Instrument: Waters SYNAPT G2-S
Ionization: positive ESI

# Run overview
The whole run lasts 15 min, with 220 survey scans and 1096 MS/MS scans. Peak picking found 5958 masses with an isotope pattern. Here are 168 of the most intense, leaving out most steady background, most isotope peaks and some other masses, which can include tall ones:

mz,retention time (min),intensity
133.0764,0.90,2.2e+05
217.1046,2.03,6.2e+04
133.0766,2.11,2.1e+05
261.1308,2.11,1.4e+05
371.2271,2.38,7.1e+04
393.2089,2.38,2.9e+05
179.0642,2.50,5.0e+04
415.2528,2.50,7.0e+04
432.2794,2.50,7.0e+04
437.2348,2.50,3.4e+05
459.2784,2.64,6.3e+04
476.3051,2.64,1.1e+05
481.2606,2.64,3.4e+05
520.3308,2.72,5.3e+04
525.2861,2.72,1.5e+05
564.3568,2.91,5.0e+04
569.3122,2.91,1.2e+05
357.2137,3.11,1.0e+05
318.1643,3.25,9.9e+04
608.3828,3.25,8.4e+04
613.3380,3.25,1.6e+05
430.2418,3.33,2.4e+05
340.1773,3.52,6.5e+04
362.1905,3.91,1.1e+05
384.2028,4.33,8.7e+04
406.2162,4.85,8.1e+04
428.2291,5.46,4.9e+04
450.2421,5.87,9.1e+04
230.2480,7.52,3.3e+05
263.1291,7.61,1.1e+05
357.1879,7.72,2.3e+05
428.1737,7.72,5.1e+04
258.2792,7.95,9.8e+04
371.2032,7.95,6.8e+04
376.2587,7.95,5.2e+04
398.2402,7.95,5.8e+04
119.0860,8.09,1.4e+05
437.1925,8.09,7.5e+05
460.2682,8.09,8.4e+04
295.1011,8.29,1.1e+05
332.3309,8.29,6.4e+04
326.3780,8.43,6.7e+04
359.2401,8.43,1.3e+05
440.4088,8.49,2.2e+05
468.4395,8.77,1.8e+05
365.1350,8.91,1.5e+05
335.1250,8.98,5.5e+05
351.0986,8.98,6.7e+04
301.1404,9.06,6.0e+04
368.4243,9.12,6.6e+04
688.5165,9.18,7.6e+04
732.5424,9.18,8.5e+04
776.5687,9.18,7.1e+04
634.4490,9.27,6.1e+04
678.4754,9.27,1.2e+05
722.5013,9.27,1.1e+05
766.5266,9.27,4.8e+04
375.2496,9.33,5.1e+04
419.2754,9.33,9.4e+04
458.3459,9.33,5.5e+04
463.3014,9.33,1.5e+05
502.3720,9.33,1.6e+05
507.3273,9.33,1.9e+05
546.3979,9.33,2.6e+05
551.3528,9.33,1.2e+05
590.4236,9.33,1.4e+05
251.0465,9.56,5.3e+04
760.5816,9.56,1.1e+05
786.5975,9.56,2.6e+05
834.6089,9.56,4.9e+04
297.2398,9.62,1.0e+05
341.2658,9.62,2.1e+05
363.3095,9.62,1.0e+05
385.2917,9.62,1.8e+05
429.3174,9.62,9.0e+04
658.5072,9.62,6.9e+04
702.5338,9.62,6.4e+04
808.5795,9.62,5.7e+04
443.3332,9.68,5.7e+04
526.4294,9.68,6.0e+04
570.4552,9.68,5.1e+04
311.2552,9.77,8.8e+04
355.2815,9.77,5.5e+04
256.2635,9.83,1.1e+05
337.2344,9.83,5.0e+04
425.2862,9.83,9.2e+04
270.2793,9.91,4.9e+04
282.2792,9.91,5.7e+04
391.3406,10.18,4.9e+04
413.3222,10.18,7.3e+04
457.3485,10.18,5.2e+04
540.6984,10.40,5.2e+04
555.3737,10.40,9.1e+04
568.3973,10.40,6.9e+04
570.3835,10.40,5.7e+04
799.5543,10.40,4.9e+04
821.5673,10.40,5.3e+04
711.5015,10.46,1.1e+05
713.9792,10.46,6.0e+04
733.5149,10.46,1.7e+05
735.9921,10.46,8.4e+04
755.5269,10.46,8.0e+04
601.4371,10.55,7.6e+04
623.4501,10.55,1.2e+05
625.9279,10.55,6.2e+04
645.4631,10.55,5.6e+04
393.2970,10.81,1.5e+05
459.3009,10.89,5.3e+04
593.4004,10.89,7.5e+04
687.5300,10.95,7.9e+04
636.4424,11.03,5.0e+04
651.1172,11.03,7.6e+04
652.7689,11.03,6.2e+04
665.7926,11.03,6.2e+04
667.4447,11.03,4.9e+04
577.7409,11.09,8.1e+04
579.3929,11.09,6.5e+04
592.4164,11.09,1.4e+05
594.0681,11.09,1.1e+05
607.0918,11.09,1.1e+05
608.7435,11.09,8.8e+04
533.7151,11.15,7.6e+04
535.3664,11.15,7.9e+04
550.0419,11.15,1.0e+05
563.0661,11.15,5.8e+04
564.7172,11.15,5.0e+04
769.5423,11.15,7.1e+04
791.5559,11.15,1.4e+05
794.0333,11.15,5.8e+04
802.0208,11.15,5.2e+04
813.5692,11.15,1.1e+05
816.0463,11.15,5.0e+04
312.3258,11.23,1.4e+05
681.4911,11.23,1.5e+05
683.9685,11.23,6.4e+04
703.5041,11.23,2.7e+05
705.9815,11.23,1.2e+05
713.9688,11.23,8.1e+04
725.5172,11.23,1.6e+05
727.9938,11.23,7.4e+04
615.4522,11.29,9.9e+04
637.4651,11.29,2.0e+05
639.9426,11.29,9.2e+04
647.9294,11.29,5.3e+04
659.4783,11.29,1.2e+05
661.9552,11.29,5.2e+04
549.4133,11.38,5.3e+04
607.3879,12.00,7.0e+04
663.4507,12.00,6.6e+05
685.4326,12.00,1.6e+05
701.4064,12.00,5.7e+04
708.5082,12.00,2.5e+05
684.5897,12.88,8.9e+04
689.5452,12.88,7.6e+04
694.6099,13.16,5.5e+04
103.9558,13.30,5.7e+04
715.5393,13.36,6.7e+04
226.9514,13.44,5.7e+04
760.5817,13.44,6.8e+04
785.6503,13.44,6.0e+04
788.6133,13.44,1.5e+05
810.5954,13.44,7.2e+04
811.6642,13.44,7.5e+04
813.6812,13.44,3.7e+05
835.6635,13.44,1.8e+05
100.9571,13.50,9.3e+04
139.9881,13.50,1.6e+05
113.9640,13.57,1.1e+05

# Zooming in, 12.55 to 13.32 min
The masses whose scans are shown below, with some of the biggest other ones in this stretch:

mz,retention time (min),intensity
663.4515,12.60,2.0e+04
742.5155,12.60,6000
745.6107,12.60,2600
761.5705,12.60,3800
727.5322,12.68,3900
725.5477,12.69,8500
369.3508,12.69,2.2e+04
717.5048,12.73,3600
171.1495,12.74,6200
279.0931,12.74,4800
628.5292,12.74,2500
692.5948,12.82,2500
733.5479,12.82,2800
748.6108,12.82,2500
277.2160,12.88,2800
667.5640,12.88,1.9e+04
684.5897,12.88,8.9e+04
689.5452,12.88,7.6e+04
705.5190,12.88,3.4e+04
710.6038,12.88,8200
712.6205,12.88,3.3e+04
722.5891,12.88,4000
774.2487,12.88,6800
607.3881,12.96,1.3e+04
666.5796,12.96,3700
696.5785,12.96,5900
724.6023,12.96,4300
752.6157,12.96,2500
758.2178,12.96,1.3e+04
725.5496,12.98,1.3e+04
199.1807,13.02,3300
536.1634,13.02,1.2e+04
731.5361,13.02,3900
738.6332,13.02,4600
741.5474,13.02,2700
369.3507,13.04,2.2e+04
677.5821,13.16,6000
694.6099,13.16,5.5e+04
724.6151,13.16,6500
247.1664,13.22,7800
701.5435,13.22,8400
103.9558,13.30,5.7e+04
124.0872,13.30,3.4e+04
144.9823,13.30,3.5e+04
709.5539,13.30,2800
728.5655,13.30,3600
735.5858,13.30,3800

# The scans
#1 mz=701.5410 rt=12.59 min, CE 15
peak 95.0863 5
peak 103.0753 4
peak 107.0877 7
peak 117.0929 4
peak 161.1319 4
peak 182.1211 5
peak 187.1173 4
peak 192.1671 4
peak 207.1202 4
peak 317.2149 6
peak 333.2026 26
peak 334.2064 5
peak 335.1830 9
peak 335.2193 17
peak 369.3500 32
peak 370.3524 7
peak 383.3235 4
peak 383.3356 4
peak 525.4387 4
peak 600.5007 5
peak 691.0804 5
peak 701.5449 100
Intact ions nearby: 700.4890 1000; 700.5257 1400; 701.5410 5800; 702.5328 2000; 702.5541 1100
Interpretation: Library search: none. Formula: undetermined. The spectrum may be mixed.

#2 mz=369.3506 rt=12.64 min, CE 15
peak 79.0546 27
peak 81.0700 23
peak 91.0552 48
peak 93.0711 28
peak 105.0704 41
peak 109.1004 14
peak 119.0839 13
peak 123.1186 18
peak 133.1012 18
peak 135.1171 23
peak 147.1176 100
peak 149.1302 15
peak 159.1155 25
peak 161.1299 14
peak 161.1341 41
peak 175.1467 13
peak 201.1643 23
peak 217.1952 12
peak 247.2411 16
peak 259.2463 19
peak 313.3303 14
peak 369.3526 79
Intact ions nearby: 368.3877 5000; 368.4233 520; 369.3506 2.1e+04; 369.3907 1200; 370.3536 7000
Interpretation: Ion formula probably C27H45+. Estimated probability 0.55.
Peak assignments: 369.3526 C27H45+ (precursor); 247.2411 C18H31+; 217.1952 C16H25+; 201.1643 C15H21+; 147.1176 C11H15+; 135.1171 C10H15+; 133.1012 C10H13+; 109.1004 C8H13+; 105.0704 C8H9+; 93.0711 C7H9+; 91.0552 C7H7+; 81.0700 C6H9+; 79.0546 C6H7+

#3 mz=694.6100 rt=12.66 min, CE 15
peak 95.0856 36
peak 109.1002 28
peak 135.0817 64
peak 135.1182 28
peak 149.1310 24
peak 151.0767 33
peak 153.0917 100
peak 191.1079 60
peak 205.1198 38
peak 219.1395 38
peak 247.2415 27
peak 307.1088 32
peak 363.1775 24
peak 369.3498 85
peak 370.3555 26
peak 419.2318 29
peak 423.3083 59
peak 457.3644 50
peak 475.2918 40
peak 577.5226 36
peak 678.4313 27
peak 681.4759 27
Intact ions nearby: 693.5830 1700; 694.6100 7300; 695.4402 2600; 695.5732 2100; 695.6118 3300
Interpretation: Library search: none. Candidate ion formulas, none certain: C41H80N3O5+, score 0.10. The spectrum may be mixed.

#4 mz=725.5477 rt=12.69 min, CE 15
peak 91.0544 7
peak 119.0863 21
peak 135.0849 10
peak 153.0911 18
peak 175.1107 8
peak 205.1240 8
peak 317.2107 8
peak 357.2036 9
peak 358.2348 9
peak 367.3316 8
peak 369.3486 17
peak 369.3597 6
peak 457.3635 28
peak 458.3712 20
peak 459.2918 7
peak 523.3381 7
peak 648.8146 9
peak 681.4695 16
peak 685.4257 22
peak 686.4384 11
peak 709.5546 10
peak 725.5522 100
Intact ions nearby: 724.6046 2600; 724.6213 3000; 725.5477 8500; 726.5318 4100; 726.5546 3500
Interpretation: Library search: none. Formula: undetermined. The spectrum may be mixed.

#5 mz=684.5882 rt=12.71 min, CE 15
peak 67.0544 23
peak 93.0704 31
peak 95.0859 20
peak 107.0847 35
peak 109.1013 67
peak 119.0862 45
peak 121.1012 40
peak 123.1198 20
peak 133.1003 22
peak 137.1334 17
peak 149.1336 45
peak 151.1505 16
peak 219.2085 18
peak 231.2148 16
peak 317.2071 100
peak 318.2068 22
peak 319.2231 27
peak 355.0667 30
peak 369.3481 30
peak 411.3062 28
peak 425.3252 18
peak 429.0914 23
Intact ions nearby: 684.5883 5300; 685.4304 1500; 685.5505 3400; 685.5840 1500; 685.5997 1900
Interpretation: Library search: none. Formula: undetermined. The spectrum may be mixed.

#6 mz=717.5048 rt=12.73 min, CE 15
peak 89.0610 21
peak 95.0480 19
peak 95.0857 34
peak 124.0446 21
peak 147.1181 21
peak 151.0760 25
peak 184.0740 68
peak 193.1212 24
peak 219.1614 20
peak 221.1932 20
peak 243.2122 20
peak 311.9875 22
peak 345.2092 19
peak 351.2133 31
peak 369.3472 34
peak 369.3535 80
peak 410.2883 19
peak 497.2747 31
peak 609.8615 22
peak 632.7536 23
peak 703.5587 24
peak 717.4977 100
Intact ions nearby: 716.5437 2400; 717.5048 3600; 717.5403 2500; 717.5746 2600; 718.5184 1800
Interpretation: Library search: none. Formula: undetermined. The spectrum may be mixed.

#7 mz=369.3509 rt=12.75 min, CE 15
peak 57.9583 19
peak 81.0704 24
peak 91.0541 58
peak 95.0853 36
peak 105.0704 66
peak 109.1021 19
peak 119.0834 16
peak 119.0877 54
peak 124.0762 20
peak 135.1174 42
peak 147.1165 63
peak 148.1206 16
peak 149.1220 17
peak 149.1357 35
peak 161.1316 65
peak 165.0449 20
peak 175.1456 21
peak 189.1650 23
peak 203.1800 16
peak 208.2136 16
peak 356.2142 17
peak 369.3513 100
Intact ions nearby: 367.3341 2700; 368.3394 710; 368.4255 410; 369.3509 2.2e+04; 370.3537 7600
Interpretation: Ion formula probably C27H45+.

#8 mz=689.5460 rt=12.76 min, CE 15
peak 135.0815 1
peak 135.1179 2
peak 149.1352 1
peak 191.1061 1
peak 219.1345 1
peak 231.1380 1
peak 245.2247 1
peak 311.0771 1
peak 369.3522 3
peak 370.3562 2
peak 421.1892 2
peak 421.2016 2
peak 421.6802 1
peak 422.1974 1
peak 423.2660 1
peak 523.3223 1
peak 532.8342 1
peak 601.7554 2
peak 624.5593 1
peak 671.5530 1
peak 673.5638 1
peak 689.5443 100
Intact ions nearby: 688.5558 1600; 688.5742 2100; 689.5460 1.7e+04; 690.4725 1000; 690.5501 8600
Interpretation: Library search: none. Formula: undetermined.

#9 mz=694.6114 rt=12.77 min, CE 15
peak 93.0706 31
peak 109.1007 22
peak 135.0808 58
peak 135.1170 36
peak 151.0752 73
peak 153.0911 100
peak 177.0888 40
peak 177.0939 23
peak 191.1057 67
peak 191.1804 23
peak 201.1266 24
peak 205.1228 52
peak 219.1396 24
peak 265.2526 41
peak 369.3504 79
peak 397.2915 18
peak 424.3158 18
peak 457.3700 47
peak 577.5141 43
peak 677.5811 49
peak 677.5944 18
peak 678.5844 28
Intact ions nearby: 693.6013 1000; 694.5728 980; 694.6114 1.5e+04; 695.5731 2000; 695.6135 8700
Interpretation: The ion is C46H80NO3+. This scan alone may not settle the call. Estimated probability 0.91.
Peak assignments: 678.5844 C45H76NO3+ (CH4 lost); 457.3700 C30H49O3+; 369.3504 C27H45+; 265.2526 C18H33O+; 219.1396 C14H19O2+; 205.1228 C13H17O2+; 201.1266 C14H17O+; 191.1804 C14H23+; 191.1057 C12H15O2+; 153.0911 C9H13O2+; 151.0752 C9H11O2+; 135.1170 C10H15+; 135.0808 C9H11O+; 109.1007 C8H13+; 93.0706 C7H9+

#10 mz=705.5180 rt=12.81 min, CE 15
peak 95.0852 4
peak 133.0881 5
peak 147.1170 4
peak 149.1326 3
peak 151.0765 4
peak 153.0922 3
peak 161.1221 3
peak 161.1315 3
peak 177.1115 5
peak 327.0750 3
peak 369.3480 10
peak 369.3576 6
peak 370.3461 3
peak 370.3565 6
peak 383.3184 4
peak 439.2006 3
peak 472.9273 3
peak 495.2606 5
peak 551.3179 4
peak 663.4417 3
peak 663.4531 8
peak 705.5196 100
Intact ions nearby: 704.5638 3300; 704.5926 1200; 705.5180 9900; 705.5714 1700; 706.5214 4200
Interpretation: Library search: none. Formula: undetermined. The spectrum may be mixed.

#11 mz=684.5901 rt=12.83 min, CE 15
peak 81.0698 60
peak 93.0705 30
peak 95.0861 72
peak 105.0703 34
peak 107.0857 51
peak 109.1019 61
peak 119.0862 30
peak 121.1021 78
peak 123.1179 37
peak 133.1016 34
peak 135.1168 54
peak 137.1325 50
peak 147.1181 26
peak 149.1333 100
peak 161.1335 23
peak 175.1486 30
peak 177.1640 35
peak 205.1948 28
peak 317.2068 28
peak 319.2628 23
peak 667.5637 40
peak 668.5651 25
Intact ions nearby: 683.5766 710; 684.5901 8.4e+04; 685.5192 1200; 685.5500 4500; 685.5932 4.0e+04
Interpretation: Ion formula probably C44H78NO4+. Estimated probability 0.63.
Peak assignments: 668.5651 C43H74NO4+ (CH4 lost); 667.5637 C44H75O4+ (NH3 lost); 319.2628 C21H35O2+; 205.1948 C15H25+; 177.1640 C13H21+; 175.1486 C13H19+; 161.1335 C12H17+; 149.1333 C11H17+; 147.1181 C11H15+; 137.1325 C10H17+; 135.1168 C10H15+; 133.1016 C10H13+; 123.1179 C9H15+; 121.1021 C9H13+; 119.0862 C9H11+; 109.1019 C8H13+; 107.0857 C8H11+; 105.0703 C8H9+; 95.0861 C7H11+; 93.0705 C7H9+; 81.0698 C6H9+

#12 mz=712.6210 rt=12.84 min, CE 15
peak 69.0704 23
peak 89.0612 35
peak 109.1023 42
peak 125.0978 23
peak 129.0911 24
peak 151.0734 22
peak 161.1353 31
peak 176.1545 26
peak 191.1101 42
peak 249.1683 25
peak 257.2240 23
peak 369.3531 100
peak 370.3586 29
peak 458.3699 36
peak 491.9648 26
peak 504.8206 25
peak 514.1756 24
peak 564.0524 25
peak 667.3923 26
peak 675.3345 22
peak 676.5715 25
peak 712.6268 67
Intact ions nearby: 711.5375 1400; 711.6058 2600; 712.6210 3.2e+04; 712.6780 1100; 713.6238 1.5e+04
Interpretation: Ion formula probably C46H82NO4+.

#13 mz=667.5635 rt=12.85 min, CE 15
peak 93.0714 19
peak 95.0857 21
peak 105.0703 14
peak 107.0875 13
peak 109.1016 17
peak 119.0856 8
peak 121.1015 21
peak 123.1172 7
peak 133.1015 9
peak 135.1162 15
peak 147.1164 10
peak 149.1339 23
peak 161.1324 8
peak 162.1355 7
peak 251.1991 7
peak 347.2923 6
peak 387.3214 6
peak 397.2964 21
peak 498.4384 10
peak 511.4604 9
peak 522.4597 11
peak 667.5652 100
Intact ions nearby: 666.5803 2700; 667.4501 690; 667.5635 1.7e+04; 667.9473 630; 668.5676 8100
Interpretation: Elutes with scan 11, and the two masses fit one molecule, C44H74O4, as [M+NH4]+ there and [M+H]+ here. Without that clue: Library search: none. Formula: undetermined.

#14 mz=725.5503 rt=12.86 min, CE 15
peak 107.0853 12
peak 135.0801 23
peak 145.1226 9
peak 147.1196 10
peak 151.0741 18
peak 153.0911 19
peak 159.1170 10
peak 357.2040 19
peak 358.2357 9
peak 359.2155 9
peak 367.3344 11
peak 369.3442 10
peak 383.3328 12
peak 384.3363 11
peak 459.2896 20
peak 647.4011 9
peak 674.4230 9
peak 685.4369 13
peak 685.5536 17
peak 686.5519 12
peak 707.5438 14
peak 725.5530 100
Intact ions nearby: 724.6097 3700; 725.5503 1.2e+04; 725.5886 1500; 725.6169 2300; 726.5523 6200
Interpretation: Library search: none. Formula: undetermined. Mass differences fit H2O to 707.5438. The spectrum may be mixed.

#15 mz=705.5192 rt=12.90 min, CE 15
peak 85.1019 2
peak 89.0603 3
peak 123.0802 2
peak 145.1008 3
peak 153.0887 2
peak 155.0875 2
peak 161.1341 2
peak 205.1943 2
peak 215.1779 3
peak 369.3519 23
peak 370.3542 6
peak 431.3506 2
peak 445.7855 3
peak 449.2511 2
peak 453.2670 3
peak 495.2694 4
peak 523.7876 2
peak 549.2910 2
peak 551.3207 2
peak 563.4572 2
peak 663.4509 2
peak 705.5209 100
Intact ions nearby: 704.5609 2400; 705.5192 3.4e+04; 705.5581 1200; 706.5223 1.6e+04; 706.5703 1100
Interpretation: Comes out with scan 11, and the two masses fit one molecule, C44H74O4, as [M+NH4]+ there and [M+K]+ here. From this scan alone: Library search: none. Formula: undetermined.

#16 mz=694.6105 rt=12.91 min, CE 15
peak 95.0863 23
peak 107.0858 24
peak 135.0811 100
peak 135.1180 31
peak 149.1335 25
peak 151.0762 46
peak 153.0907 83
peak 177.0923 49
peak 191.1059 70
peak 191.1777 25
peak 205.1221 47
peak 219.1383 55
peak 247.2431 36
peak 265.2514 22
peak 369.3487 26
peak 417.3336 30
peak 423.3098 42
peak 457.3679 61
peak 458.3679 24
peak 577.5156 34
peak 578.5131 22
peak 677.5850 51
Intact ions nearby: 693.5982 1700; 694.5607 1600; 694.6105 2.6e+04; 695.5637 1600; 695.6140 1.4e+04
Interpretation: C46H80NO3+; most likely C46H76O3 as [M+NH4]+. No structure assigned. Estimated probability 0.89.
Peak assignments: 677.5850 C46H77O3+ (NH3 lost); 457.3679 C30H49O3+; 265.2514 C18H33O+; 247.2431 C18H31+; 219.1383 C14H19O2+; 205.1221 C13H17O2+; 191.1059 C12H15O2+; 177.0923 C11H13O2+; 153.0907 C9H13O2+; 151.0762 C9H11O2+; 149.1335 C11H17+; 135.1180 C10H15+; 135.0811 C9H11O+; 107.0858 C8H11+; 95.0863 C7H11+
Possible structures for C46H76O3 [M+NH4]+ (probability): 0.11 CCCCCCCCCCCCCCCCCC(=O)Oc1cc2c(c(C)c1C)OC(C)(CCC=C(C)CCC=C(C)CCC=C(C)C)CC2 (in silico); 0.89 not listed

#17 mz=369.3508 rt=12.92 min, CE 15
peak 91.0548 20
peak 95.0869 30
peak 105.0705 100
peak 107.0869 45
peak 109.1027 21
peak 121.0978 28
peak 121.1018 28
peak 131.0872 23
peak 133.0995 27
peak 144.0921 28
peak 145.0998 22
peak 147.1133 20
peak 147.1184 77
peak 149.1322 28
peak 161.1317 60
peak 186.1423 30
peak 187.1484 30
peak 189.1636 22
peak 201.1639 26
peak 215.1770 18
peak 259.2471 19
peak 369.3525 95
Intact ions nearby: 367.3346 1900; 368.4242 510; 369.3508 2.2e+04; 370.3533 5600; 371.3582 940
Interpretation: Ion formula probably C27H45+. This scan alone may not settle the call.

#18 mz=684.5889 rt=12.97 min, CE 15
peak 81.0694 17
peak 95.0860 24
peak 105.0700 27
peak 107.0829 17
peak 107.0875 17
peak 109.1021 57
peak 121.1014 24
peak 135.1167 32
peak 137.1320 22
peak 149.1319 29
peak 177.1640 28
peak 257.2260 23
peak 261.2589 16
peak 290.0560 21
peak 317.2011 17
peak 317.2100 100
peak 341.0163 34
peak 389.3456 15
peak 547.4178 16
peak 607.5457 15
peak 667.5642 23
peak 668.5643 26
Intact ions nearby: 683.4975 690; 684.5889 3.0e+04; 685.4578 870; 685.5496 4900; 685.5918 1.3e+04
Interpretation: Ion formula probably C44H78NO4+. Estimated probability 0.69.
Peak assignments: 668.5643 C43H74NO4+ (CH4 lost); 667.5642 C44H75O4+ (NH3 lost); 607.5457 C42H71O2+ (C2H7NO2 lost); 317.2100 C20H29O3+; 317.2011 C19H27NO3+•; 261.2589 C19H33+; 257.2260 C19H29+; 177.1640 C13H21+; 149.1319 C11H17+; 137.1320 C10H17+; 135.1167 C10H15+; 121.1014 C9H13+; 109.1021 C8H13+; 105.0700 C8H9+; 95.0860 C7H11+; 81.0694 C6H9+

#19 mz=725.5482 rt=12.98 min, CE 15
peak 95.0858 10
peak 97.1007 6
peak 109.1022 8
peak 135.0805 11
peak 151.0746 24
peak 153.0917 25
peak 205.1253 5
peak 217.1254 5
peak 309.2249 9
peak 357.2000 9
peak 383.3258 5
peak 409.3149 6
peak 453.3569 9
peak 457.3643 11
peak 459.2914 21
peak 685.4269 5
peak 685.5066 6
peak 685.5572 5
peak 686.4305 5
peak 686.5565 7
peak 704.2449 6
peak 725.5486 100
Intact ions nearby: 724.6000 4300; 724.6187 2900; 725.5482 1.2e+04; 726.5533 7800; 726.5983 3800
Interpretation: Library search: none. Formula: undetermined. The spectrum may be mixed.

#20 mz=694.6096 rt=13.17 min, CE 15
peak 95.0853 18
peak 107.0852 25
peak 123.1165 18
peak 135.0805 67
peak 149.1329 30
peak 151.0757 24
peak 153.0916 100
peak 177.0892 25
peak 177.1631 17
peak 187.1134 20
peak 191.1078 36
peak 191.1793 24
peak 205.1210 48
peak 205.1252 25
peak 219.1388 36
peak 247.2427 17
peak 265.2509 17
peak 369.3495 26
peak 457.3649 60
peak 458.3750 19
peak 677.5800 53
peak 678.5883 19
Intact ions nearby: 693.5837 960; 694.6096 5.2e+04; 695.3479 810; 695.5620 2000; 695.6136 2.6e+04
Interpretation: C46H80NO3+; most likely C46H76O3 as [M+NH4]+. No structure assigned. Estimated probability 0.89.
Peak assignments: 458.3750 C30H50O3+•; 369.3495 C27H45+; 247.2427 C18H31+; 219.1388 C14H19O2+; 191.1793 C14H23+; 191.1078 C12H15O2+; 187.1134 C13H15O+; 177.1631 C13H21+; 153.0916 C9H13O2+; 151.0757 C9H11O2+; 149.1329 C11H17+; 135.0805 C9H11O+; 123.1165 C9H15+; 107.0852 C8H11+; 95.0853 C7H11+
Possible structures for C46H76O3 [M+NH4]+ (probability): 0.11 CCCCCCCCCCCCCCCCCC(=O)Oc1cc2c(c(C)c1C)OC(C)(CCC=C(C)CCC=C(C)CCC=C(C)C)CC2 (in silico); 0.89 not listed

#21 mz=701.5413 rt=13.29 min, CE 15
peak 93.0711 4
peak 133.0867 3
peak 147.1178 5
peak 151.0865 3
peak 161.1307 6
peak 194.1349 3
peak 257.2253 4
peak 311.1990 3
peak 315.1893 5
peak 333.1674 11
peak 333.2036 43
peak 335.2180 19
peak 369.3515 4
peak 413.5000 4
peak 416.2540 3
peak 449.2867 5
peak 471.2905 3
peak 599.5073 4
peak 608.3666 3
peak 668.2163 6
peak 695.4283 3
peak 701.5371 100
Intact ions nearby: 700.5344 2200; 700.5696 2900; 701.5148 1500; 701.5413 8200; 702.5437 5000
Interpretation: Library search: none. Formula: undetermined. The spectrum may be mixed.

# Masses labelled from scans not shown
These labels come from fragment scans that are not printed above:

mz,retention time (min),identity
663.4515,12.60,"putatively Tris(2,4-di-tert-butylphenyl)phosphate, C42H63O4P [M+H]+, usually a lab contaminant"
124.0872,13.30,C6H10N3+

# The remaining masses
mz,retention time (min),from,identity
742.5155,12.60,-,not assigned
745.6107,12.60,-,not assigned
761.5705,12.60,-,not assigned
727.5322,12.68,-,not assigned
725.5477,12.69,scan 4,not assigned
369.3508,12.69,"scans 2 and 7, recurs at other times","tentatively C27H45+ (perhaps background, or a peak's tail)"
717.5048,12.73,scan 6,not assigned
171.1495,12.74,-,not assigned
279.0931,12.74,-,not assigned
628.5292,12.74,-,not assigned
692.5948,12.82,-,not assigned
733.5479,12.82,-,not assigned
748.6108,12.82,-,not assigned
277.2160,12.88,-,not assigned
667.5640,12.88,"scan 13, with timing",probably [M+H]+ of the molecule that gives 684.5897 (tentatively C44H74O4)
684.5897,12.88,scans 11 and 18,"tentatively C44H78NO4+, which with 667.5640, 689.5452 and 705.5190 fits [M+NH4]+ of C44H74O4"
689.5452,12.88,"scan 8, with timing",probably [M+Na]+ of the molecule that gives 684.5897 (tentatively C44H74O4)
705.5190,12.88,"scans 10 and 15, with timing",probably [M+K]+ of the molecule that gives 684.5897 (tentatively C44H74O4)
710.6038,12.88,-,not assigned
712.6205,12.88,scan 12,tentatively C46H82NO4+
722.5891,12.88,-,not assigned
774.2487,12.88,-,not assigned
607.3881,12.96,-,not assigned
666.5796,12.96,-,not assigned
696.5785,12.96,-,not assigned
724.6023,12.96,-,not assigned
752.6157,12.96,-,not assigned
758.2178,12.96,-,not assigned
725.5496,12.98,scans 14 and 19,not assigned
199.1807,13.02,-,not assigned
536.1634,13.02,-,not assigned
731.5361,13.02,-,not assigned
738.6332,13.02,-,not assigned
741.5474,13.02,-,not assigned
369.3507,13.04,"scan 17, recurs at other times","tentatively C27H45+ (perhaps background, or a peak's tail)"
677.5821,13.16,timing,probably [M+H]+ of the molecule that gives 694.6099 (C46H76O3)
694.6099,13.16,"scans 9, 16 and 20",probably C46H76O3 [M+NH4]+
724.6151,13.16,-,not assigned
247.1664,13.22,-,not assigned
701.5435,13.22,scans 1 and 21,not assigned
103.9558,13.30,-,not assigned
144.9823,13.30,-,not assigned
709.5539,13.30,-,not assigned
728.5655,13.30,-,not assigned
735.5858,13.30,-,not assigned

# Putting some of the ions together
- At 12.88 min, 4 masses probably come from one molecule, C44H74O4: 684.5897 [M+NH4]+, 667.5640 [M+H]+, 689.5452 [M+Na]+ and 705.5190 [M+K]+.
- At 13.16 min, 2 masses probably come from one molecule, C46H76O3: 694.6099 [M+NH4]+ and 677.5821 [M+H]+.